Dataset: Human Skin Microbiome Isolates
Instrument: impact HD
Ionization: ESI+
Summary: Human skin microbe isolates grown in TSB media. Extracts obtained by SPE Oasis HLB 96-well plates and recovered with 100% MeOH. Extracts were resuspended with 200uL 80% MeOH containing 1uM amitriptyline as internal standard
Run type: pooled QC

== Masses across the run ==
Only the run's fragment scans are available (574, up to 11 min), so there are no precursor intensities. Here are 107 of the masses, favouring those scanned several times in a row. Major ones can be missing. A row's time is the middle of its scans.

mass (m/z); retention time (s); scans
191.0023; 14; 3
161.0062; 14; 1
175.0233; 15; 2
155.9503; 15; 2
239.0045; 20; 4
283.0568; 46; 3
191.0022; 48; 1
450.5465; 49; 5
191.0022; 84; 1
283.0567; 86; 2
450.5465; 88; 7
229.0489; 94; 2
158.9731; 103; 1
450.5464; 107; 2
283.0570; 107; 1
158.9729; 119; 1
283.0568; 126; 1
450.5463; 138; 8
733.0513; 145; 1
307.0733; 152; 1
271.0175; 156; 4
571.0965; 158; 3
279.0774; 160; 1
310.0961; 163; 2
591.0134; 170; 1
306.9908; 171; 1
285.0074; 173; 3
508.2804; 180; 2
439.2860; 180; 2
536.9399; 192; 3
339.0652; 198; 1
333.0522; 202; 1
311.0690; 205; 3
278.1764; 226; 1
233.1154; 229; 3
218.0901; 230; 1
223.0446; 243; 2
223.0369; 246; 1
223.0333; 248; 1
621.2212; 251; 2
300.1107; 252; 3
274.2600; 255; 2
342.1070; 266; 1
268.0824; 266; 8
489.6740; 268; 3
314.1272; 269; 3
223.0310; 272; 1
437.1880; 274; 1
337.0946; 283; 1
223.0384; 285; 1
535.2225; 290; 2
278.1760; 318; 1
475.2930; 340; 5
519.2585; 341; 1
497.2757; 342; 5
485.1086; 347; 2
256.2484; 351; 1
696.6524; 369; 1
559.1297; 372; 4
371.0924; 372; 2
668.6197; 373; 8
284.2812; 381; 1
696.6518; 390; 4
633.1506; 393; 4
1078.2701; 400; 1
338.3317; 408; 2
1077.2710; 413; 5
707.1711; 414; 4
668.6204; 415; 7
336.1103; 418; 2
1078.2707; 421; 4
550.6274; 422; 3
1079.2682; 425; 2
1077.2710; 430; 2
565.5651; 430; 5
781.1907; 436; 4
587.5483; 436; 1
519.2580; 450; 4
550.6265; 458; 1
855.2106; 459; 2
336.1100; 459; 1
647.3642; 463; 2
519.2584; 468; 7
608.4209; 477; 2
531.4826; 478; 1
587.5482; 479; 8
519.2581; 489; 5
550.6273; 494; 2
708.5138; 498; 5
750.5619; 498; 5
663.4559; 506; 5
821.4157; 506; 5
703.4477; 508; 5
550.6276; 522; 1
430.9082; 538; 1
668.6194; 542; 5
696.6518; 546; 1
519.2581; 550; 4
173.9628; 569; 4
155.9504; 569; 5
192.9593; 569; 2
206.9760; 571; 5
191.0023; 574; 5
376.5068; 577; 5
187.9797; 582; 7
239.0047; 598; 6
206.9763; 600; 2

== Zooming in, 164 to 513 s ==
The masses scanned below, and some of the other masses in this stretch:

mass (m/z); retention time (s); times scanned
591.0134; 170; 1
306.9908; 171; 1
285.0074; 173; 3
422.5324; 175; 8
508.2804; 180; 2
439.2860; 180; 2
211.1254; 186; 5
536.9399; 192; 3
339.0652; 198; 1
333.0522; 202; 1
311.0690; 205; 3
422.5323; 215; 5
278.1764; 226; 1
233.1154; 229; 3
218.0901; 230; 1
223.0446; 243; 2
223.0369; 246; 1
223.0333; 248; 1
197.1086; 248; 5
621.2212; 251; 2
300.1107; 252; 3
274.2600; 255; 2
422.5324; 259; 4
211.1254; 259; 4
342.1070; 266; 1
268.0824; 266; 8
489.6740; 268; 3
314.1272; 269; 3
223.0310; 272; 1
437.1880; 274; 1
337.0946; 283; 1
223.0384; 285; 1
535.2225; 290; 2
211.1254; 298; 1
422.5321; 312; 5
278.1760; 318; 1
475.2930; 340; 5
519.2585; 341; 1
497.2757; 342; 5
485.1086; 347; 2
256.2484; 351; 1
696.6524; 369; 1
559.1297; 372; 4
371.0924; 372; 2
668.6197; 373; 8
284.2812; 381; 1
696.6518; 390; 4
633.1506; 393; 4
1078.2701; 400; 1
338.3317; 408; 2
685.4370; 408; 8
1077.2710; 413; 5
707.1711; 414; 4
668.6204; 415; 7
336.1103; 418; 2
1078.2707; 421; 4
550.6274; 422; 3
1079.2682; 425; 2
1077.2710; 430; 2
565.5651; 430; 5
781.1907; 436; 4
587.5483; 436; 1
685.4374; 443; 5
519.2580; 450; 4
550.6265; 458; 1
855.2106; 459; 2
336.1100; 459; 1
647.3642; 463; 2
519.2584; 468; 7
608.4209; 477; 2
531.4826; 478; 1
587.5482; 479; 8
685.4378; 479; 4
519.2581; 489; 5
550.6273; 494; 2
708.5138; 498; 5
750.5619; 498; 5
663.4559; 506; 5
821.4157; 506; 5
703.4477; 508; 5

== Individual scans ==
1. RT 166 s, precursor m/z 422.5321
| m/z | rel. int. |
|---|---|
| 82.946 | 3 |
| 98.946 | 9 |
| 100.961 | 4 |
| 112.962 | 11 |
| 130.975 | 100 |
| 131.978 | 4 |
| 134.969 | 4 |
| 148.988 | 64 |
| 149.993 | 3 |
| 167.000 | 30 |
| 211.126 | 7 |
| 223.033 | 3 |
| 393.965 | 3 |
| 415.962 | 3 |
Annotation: Likely inorganic or metal-containing ion.

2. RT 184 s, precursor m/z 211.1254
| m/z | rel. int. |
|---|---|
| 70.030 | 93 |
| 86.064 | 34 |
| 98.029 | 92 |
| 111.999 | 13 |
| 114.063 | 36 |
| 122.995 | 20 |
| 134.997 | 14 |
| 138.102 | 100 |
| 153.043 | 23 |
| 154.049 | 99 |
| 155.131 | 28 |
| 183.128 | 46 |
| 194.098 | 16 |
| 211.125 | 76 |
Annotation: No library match. No confident formula. Mass differences fit NH3 to 194.098.

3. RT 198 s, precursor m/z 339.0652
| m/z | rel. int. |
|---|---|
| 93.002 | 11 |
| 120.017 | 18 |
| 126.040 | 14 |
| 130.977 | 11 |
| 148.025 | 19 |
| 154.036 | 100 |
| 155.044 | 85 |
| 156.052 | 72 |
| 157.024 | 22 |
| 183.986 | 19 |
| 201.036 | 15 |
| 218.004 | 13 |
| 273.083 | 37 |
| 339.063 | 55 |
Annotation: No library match. No confident formula.

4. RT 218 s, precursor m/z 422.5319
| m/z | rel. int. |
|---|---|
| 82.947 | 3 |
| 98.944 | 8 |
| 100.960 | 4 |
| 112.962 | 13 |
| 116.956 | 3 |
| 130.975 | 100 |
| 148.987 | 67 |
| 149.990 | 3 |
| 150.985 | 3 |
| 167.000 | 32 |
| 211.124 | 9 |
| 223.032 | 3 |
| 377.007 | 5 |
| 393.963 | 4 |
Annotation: Likely inorganic or metal-containing ion.

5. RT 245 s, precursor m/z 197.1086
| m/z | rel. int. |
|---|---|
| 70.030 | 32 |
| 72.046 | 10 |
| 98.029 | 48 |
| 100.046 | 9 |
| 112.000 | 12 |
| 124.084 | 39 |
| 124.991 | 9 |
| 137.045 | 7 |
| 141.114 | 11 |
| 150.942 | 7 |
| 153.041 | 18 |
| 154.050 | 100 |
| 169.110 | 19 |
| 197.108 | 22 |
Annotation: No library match. No confident formula.

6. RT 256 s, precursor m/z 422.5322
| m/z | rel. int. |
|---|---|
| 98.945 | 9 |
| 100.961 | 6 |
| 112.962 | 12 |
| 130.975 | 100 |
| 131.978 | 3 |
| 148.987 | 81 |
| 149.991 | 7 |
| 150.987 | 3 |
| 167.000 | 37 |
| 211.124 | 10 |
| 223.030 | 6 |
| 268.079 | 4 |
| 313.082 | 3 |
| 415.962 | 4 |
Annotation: Likely inorganic or metal-containing ion.

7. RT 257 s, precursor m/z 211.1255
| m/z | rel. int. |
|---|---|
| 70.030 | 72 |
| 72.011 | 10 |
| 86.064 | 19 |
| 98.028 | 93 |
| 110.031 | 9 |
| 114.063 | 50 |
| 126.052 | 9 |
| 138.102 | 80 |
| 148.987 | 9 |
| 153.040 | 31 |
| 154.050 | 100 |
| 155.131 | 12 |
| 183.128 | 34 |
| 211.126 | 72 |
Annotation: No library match. No confident formula.

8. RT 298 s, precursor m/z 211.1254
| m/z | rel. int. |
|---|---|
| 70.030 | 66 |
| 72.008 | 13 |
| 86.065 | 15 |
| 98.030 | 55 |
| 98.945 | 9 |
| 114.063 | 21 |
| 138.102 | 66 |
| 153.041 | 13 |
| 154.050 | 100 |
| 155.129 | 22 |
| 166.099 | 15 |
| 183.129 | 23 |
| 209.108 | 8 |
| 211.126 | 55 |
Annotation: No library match. No confident formula.

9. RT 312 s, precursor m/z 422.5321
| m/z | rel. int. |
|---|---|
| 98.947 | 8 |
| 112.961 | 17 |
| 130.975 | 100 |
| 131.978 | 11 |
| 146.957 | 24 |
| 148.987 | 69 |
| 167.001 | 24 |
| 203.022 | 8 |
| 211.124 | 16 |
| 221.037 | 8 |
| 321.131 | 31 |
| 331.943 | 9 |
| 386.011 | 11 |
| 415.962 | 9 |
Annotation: Likely inorganic or metal-containing ion. This scan alone may not settle the call.

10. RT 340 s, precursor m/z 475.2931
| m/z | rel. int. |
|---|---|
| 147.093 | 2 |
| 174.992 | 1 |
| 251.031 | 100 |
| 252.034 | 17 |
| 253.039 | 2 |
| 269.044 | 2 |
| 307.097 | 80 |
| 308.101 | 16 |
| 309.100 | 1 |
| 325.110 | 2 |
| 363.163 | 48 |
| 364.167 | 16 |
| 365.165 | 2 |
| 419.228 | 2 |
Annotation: Ion formula probably C26H35N8O+. Another ion of the same compound would help confirm this. Some main peaks are unassigned, so the spectrum may be mixed.

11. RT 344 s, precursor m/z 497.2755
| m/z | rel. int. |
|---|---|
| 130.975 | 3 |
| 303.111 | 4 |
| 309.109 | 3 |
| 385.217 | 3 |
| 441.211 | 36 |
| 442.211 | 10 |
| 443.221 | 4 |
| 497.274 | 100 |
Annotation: Ion formula probably C26H34N8NaO+. This scan alone may not settle the call.
Fragment ions:
- 497.274 precursor
- 441.211 C22H26N8NaO+ (C4H8 lost)
- 303.111 C15H11N8+

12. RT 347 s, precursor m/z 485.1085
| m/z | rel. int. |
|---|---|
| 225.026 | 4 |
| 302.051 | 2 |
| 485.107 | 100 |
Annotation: Likely siloxane background ion. This scan alone may not settle the call.

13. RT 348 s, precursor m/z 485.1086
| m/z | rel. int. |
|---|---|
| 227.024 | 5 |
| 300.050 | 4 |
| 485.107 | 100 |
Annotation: Likely siloxane background ion. This scan alone may not settle the call.

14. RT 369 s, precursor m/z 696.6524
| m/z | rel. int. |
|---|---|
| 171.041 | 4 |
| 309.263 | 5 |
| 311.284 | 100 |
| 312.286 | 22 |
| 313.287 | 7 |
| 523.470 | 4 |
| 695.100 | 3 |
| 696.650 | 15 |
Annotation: Ion formula probably C43H86NO5+. This scan alone may not settle the call.

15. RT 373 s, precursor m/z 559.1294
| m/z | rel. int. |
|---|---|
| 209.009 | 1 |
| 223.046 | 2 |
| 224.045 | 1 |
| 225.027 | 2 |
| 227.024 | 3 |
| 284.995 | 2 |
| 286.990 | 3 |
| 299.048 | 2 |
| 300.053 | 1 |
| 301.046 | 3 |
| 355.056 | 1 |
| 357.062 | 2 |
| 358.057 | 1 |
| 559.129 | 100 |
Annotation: Ion formula probably C26H25ClN6NaO3S+. This scan alone may not settle the call.
Chance of each structure for C26H25ClN6O3S [M+Na]+:
- N#CCCN(C1CCCC1)S(=O)(=O)c1ccc(Nc2ncc3c(n2)-c2ccc(Cl)cc2NC(=O)C3)cc1: 8%
- [C-]#[N+]CCN(C1CCCC1)S(=O)(=O)c1ccc(Nc2ncc3c(n2)-c2ccc(Cl)cc2NC(=O)C3)cc1: 3%
- something else: 89%
Fragment ions:
- 559.129 precursor
- 357.062 C17H11ClN6Na+
- 223.046 C6H9ClN6Na+
- 209.009 C7H7ClN2NaO2+

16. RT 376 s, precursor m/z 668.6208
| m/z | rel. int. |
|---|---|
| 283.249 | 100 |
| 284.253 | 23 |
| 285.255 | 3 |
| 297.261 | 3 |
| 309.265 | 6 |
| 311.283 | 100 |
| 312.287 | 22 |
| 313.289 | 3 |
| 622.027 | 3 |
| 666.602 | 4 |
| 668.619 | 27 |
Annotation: Ion formula probably C41H82NO5+. This scan alone may not settle the call.

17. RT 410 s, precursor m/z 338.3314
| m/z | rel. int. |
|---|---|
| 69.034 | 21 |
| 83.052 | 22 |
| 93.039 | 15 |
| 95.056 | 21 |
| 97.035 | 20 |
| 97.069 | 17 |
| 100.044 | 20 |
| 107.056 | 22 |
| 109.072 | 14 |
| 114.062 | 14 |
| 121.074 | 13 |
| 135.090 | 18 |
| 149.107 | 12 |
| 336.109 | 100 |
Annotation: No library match. No confident formula.

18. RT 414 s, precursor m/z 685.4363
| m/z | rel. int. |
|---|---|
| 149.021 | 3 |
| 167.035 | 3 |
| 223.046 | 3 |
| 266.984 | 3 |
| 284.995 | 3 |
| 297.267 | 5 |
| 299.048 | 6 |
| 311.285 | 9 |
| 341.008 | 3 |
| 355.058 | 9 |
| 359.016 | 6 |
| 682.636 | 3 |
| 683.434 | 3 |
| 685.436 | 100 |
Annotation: Composition C42H63NaO4P+; not identified further. Another ion of the same compound would help confirm this.

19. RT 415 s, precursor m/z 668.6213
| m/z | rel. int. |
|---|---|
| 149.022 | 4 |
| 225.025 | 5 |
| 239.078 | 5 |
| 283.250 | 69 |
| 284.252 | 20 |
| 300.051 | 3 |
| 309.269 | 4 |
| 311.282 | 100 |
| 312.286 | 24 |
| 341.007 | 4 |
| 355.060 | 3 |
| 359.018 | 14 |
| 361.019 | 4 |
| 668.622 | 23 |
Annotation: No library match. Tentative formulas, best first: C41H82NO5+, score 0.31.

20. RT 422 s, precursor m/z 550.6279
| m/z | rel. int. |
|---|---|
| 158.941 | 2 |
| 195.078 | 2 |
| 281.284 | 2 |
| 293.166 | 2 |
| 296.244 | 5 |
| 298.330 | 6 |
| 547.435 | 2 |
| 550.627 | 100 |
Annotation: Likely inorganic or metal-containing ion. This scan alone may not settle the call.

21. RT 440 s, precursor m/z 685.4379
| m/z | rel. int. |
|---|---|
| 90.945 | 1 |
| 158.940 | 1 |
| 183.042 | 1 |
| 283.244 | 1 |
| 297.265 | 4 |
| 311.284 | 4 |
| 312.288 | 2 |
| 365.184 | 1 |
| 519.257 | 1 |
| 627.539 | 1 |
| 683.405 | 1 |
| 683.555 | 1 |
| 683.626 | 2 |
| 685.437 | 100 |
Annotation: Ion formula probably C37H67O7P2+. This scan alone may not settle the call.

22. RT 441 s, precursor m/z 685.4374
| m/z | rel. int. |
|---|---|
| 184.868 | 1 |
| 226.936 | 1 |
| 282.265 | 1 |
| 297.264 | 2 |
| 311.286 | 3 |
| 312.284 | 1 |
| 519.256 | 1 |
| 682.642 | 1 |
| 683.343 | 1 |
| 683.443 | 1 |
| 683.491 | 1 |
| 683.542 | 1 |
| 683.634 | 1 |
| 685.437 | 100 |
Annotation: Ion formula probably C37H67O7P2+. This scan alone may not settle the call.

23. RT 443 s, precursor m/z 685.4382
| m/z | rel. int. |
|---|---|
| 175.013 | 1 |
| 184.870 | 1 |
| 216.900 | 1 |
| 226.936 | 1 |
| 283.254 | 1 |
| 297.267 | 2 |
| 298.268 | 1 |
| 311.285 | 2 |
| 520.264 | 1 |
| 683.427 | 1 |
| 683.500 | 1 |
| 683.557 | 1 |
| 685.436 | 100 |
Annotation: Ion formula probably C37H67O7P2+. This scan alone may not settle the call.

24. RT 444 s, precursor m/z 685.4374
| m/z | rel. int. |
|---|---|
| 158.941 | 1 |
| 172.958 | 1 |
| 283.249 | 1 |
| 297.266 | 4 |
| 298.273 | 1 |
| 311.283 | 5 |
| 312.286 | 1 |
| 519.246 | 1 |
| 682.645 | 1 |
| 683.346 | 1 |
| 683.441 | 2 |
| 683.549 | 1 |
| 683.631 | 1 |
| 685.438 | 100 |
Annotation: Ion formula probably C37H67O7P2+. This scan alone may not settle the call.

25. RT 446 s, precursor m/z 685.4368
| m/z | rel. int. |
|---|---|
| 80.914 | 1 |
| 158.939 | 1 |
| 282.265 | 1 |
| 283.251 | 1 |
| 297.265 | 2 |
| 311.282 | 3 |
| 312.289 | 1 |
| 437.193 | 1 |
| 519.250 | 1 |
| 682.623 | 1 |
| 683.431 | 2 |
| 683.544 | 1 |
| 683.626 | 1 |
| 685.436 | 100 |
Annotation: Composition C42H63NaO4P+; not identified further. Another ion of the same compound would help confirm this.

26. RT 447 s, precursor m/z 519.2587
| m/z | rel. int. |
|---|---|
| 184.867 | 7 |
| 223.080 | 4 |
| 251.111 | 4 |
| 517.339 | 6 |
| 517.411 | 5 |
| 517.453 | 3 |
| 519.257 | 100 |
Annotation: Ion formula probably C27H34F3N4O3+. This scan alone may not settle the call.

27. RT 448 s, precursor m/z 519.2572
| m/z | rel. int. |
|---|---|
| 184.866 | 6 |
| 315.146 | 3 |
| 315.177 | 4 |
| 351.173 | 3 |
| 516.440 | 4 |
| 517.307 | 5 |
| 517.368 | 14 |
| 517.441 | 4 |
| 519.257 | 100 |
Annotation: Ion formula probably C27H34F3N4O3+. This scan alone may not settle the call.

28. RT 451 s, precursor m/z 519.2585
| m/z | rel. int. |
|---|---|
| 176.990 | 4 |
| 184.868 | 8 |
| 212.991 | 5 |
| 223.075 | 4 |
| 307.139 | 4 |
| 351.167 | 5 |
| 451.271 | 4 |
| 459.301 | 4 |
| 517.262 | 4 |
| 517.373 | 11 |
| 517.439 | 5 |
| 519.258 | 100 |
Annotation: Ion formula probably C27H34F3N4O3+.

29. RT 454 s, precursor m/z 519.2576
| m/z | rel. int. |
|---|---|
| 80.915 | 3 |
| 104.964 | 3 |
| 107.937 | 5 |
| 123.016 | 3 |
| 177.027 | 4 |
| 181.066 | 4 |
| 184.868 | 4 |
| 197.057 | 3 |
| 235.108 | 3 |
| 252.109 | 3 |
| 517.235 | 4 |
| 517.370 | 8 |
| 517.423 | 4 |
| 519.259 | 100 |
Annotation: Ion formula probably C27H34F3N4O3+. This scan alone may not settle the call.

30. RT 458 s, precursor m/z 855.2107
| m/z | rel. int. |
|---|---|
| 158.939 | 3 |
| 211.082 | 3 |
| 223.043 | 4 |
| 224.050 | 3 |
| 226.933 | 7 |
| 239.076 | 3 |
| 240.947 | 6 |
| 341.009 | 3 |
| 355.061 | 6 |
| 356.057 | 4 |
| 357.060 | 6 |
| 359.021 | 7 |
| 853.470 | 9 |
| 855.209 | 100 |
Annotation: Ion formula probably C42H40NaO18+. This scan alone may not settle the call.

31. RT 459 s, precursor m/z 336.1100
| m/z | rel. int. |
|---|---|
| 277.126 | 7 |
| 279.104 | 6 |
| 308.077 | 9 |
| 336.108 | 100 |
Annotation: Ion formula probably C17H14N5O3+. This scan alone may not settle the call.

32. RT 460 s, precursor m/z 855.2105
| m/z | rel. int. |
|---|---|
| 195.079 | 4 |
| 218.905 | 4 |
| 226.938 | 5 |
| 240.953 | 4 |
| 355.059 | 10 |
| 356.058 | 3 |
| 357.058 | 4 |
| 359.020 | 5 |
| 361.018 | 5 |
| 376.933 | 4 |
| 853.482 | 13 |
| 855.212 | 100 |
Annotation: Ion formula probably C42H40NaO18+. This scan alone may not settle the call.

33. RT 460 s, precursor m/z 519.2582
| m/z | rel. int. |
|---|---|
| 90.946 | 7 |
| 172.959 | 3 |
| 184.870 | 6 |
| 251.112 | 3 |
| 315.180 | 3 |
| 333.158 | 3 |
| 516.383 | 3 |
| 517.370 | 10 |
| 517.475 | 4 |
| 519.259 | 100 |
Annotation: Ion formula probably C27H34F3N4O3+. This scan alone may not settle the call.

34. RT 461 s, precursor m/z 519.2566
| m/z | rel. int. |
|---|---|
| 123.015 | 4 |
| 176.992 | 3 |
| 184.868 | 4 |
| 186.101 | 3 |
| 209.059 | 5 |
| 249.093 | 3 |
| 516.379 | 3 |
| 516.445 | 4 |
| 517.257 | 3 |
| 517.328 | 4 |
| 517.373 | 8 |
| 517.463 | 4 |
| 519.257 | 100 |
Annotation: Ion formula probably C27H34F3N4O3+. This scan alone may not settle the call.

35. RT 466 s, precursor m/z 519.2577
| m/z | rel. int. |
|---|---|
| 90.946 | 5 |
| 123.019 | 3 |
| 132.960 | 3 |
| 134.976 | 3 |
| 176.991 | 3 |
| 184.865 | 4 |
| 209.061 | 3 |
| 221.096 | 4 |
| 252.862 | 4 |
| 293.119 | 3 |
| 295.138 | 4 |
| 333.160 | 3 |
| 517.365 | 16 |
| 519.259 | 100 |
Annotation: Ion formula probably C27H34F3N4O3+. This scan alone may not settle the call.

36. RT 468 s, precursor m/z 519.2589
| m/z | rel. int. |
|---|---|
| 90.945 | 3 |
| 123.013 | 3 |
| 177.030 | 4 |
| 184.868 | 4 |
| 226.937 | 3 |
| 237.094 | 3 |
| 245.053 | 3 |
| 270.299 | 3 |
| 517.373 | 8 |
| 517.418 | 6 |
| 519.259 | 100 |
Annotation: Ion formula probably C27H34F3N4O3+. This scan alone may not settle the call.

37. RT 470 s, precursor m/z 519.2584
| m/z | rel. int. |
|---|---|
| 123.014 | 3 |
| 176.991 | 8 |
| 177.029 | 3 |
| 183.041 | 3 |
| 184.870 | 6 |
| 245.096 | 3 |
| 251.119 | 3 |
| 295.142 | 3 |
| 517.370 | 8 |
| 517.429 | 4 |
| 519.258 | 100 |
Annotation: Tentatively COc1cc(C)[nH]c(=O)c1CNC(=O)c1c(C)n(C(C)C2CCN(CC(F)(F)F)CC2)c2ccccc12 (C27H33F3N4O3, [M+H]+). Class: Indoles and derivatives. This scan alone may not settle the call.
Chance of each structure for C27H33F3N4O3 [M+H]+:
- COc1cc(C)[nH]c(=O)c1CNC(=O)c1c(C)n(C(C)C2CCN(CC(F)(F)F)CC2)c2ccccc12: 59%
- COc1cc(C)[nH]c(=O)c1CNC(=O)c1c(C)n(C(C)C2CCN(C)C(C(F)(F)F)C2)c2ccccc12: 5%
- something else: 36%
Fragment ions:
- 519.258 precursor
- 295.142 C16H18F3N2+
- 183.041 C10H6F3+
- 177.029 C8H5N2O3+
- 176.991 C5F3N2O2+

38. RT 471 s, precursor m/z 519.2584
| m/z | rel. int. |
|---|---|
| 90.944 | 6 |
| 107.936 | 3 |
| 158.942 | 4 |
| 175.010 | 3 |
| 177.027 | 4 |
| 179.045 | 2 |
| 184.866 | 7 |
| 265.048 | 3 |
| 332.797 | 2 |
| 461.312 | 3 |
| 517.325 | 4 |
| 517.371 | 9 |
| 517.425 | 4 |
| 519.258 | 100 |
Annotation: Ion formula probably C27H34F3N4O3+.

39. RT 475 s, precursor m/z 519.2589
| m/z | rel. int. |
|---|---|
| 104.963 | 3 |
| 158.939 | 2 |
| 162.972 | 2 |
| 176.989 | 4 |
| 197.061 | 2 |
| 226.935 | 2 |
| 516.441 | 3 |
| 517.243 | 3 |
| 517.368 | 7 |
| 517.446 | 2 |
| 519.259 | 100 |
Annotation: Ion formula probably C27H34F3N4O3+. This scan alone may not settle the call.

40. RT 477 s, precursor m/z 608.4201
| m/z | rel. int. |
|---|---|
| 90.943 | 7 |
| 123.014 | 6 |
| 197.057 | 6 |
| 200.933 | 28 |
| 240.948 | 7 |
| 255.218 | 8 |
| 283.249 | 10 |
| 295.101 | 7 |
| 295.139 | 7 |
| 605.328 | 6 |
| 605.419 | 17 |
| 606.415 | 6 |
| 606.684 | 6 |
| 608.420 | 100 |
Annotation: Ion formula probably C31H64NO6P2+. This scan alone may not settle the call.

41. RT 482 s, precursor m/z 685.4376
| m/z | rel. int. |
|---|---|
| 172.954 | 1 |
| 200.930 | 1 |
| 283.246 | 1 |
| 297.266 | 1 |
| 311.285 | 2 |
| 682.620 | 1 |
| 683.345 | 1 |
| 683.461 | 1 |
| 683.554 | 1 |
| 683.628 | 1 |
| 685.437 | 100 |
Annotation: Ion formula probably C42H63NaO4P+. Another ion of the same compound would help confirm this.

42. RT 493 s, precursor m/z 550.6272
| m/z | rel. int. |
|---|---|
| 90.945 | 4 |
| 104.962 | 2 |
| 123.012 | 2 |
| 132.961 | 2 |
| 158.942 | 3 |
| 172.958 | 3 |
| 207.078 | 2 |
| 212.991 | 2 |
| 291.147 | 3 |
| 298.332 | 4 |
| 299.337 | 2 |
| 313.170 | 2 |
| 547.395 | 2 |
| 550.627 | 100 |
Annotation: Likely inorganic or metal-containing ion. This scan alone may not settle the call.

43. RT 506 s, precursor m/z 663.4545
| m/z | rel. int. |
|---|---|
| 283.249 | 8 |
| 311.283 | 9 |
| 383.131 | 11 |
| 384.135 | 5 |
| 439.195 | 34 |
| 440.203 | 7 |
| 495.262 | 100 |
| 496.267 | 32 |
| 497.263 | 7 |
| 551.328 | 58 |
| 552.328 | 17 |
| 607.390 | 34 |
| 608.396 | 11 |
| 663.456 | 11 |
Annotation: Composition C42H64O4P+; not identified further. This scan alone may not settle the call.

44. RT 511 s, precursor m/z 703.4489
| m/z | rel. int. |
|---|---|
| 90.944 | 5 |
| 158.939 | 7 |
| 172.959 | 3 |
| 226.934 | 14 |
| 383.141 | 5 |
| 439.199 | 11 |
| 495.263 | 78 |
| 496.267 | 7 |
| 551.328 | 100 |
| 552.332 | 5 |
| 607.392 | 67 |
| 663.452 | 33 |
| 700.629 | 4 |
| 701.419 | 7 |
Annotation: Ion formula probably C42H65NaO5P+.
Fragment ions:
- 607.392 C38H56O4P+ (C4H9NaO lost)
- 551.328 C34H48O4P+
- 495.263 C28H41NaO4P+

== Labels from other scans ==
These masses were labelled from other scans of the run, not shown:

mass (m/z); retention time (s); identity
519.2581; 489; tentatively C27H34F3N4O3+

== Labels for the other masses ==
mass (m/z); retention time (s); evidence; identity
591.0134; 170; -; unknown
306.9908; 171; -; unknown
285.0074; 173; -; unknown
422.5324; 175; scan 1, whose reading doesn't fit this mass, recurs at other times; unknown (perhaps background, or a peak's tail)
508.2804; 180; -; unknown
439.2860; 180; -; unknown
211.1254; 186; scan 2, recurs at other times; unknown (perhaps background, or a peak's tail)
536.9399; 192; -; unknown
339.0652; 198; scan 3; unknown
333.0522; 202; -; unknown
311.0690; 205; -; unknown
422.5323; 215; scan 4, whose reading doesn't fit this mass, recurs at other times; unknown (perhaps background, or a peak's tail)
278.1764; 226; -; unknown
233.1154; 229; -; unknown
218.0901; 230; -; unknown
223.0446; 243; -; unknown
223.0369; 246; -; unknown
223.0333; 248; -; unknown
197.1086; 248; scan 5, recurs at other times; unknown (perhaps background, or a peak's tail)
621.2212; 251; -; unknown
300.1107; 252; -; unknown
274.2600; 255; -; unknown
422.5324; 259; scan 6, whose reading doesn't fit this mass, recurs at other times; unknown (perhaps background, or a peak's tail)
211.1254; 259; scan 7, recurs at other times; unknown (perhaps background, or a peak's tail)
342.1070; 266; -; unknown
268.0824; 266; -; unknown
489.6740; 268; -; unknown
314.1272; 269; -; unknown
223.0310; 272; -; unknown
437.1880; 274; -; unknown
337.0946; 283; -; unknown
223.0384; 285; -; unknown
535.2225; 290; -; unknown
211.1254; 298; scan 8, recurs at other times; unknown (perhaps background, or a peak's tail)
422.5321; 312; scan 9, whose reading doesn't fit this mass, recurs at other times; unknown (perhaps background, or a peak's tail)
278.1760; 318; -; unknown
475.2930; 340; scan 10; tentatively C26H35N8O+ (the spectrum may be mixed)
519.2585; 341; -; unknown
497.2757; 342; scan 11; tentatively C26H34N8NaO+
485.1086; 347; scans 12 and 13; probably a siloxane background ion
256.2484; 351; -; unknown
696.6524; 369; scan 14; tentatively C43H86NO5+
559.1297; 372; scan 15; tentatively C26H25ClN6NaO3S+
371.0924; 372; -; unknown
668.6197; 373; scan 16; tentatively C41H82NO5+
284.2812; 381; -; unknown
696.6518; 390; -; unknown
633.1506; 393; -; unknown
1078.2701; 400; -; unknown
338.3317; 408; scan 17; unknown
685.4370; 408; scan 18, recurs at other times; probably C42H63NaO4P+ (perhaps background, or a peak's tail)
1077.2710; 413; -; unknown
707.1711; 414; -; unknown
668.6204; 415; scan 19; unknown
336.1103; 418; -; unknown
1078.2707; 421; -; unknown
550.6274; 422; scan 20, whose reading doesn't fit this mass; unknown
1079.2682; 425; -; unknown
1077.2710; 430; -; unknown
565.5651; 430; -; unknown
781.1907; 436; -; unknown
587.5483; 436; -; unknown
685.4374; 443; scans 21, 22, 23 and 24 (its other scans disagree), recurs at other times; tentatively C37H67O7P2+ (perhaps background, or a peak's tail)
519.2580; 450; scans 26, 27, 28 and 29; tentatively C27H34F3N4O3+
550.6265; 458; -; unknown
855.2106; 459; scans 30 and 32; tentatively C42H40NaO18+
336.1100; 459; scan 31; tentatively C17H14N5O3+
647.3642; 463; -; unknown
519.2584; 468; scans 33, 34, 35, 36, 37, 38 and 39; tentatively COc1cc(C)[nH]c(=O)c1CNC(=O)c1c(C)n(C(C)C2CCN(CC(F)(F)F)CC2)c2ccccc12, C27H33F3N4O3 [M+H]+
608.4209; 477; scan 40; tentatively C31H64NO6P2+
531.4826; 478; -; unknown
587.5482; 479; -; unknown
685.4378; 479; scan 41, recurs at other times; tentatively C42H63NaO4P+ (perhaps background, or a peak's tail)
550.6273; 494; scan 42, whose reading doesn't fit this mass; unknown
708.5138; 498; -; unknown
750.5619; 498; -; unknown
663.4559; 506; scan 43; probably C42H64O4P+
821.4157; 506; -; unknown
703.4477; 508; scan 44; tentatively C42H65NaO5P+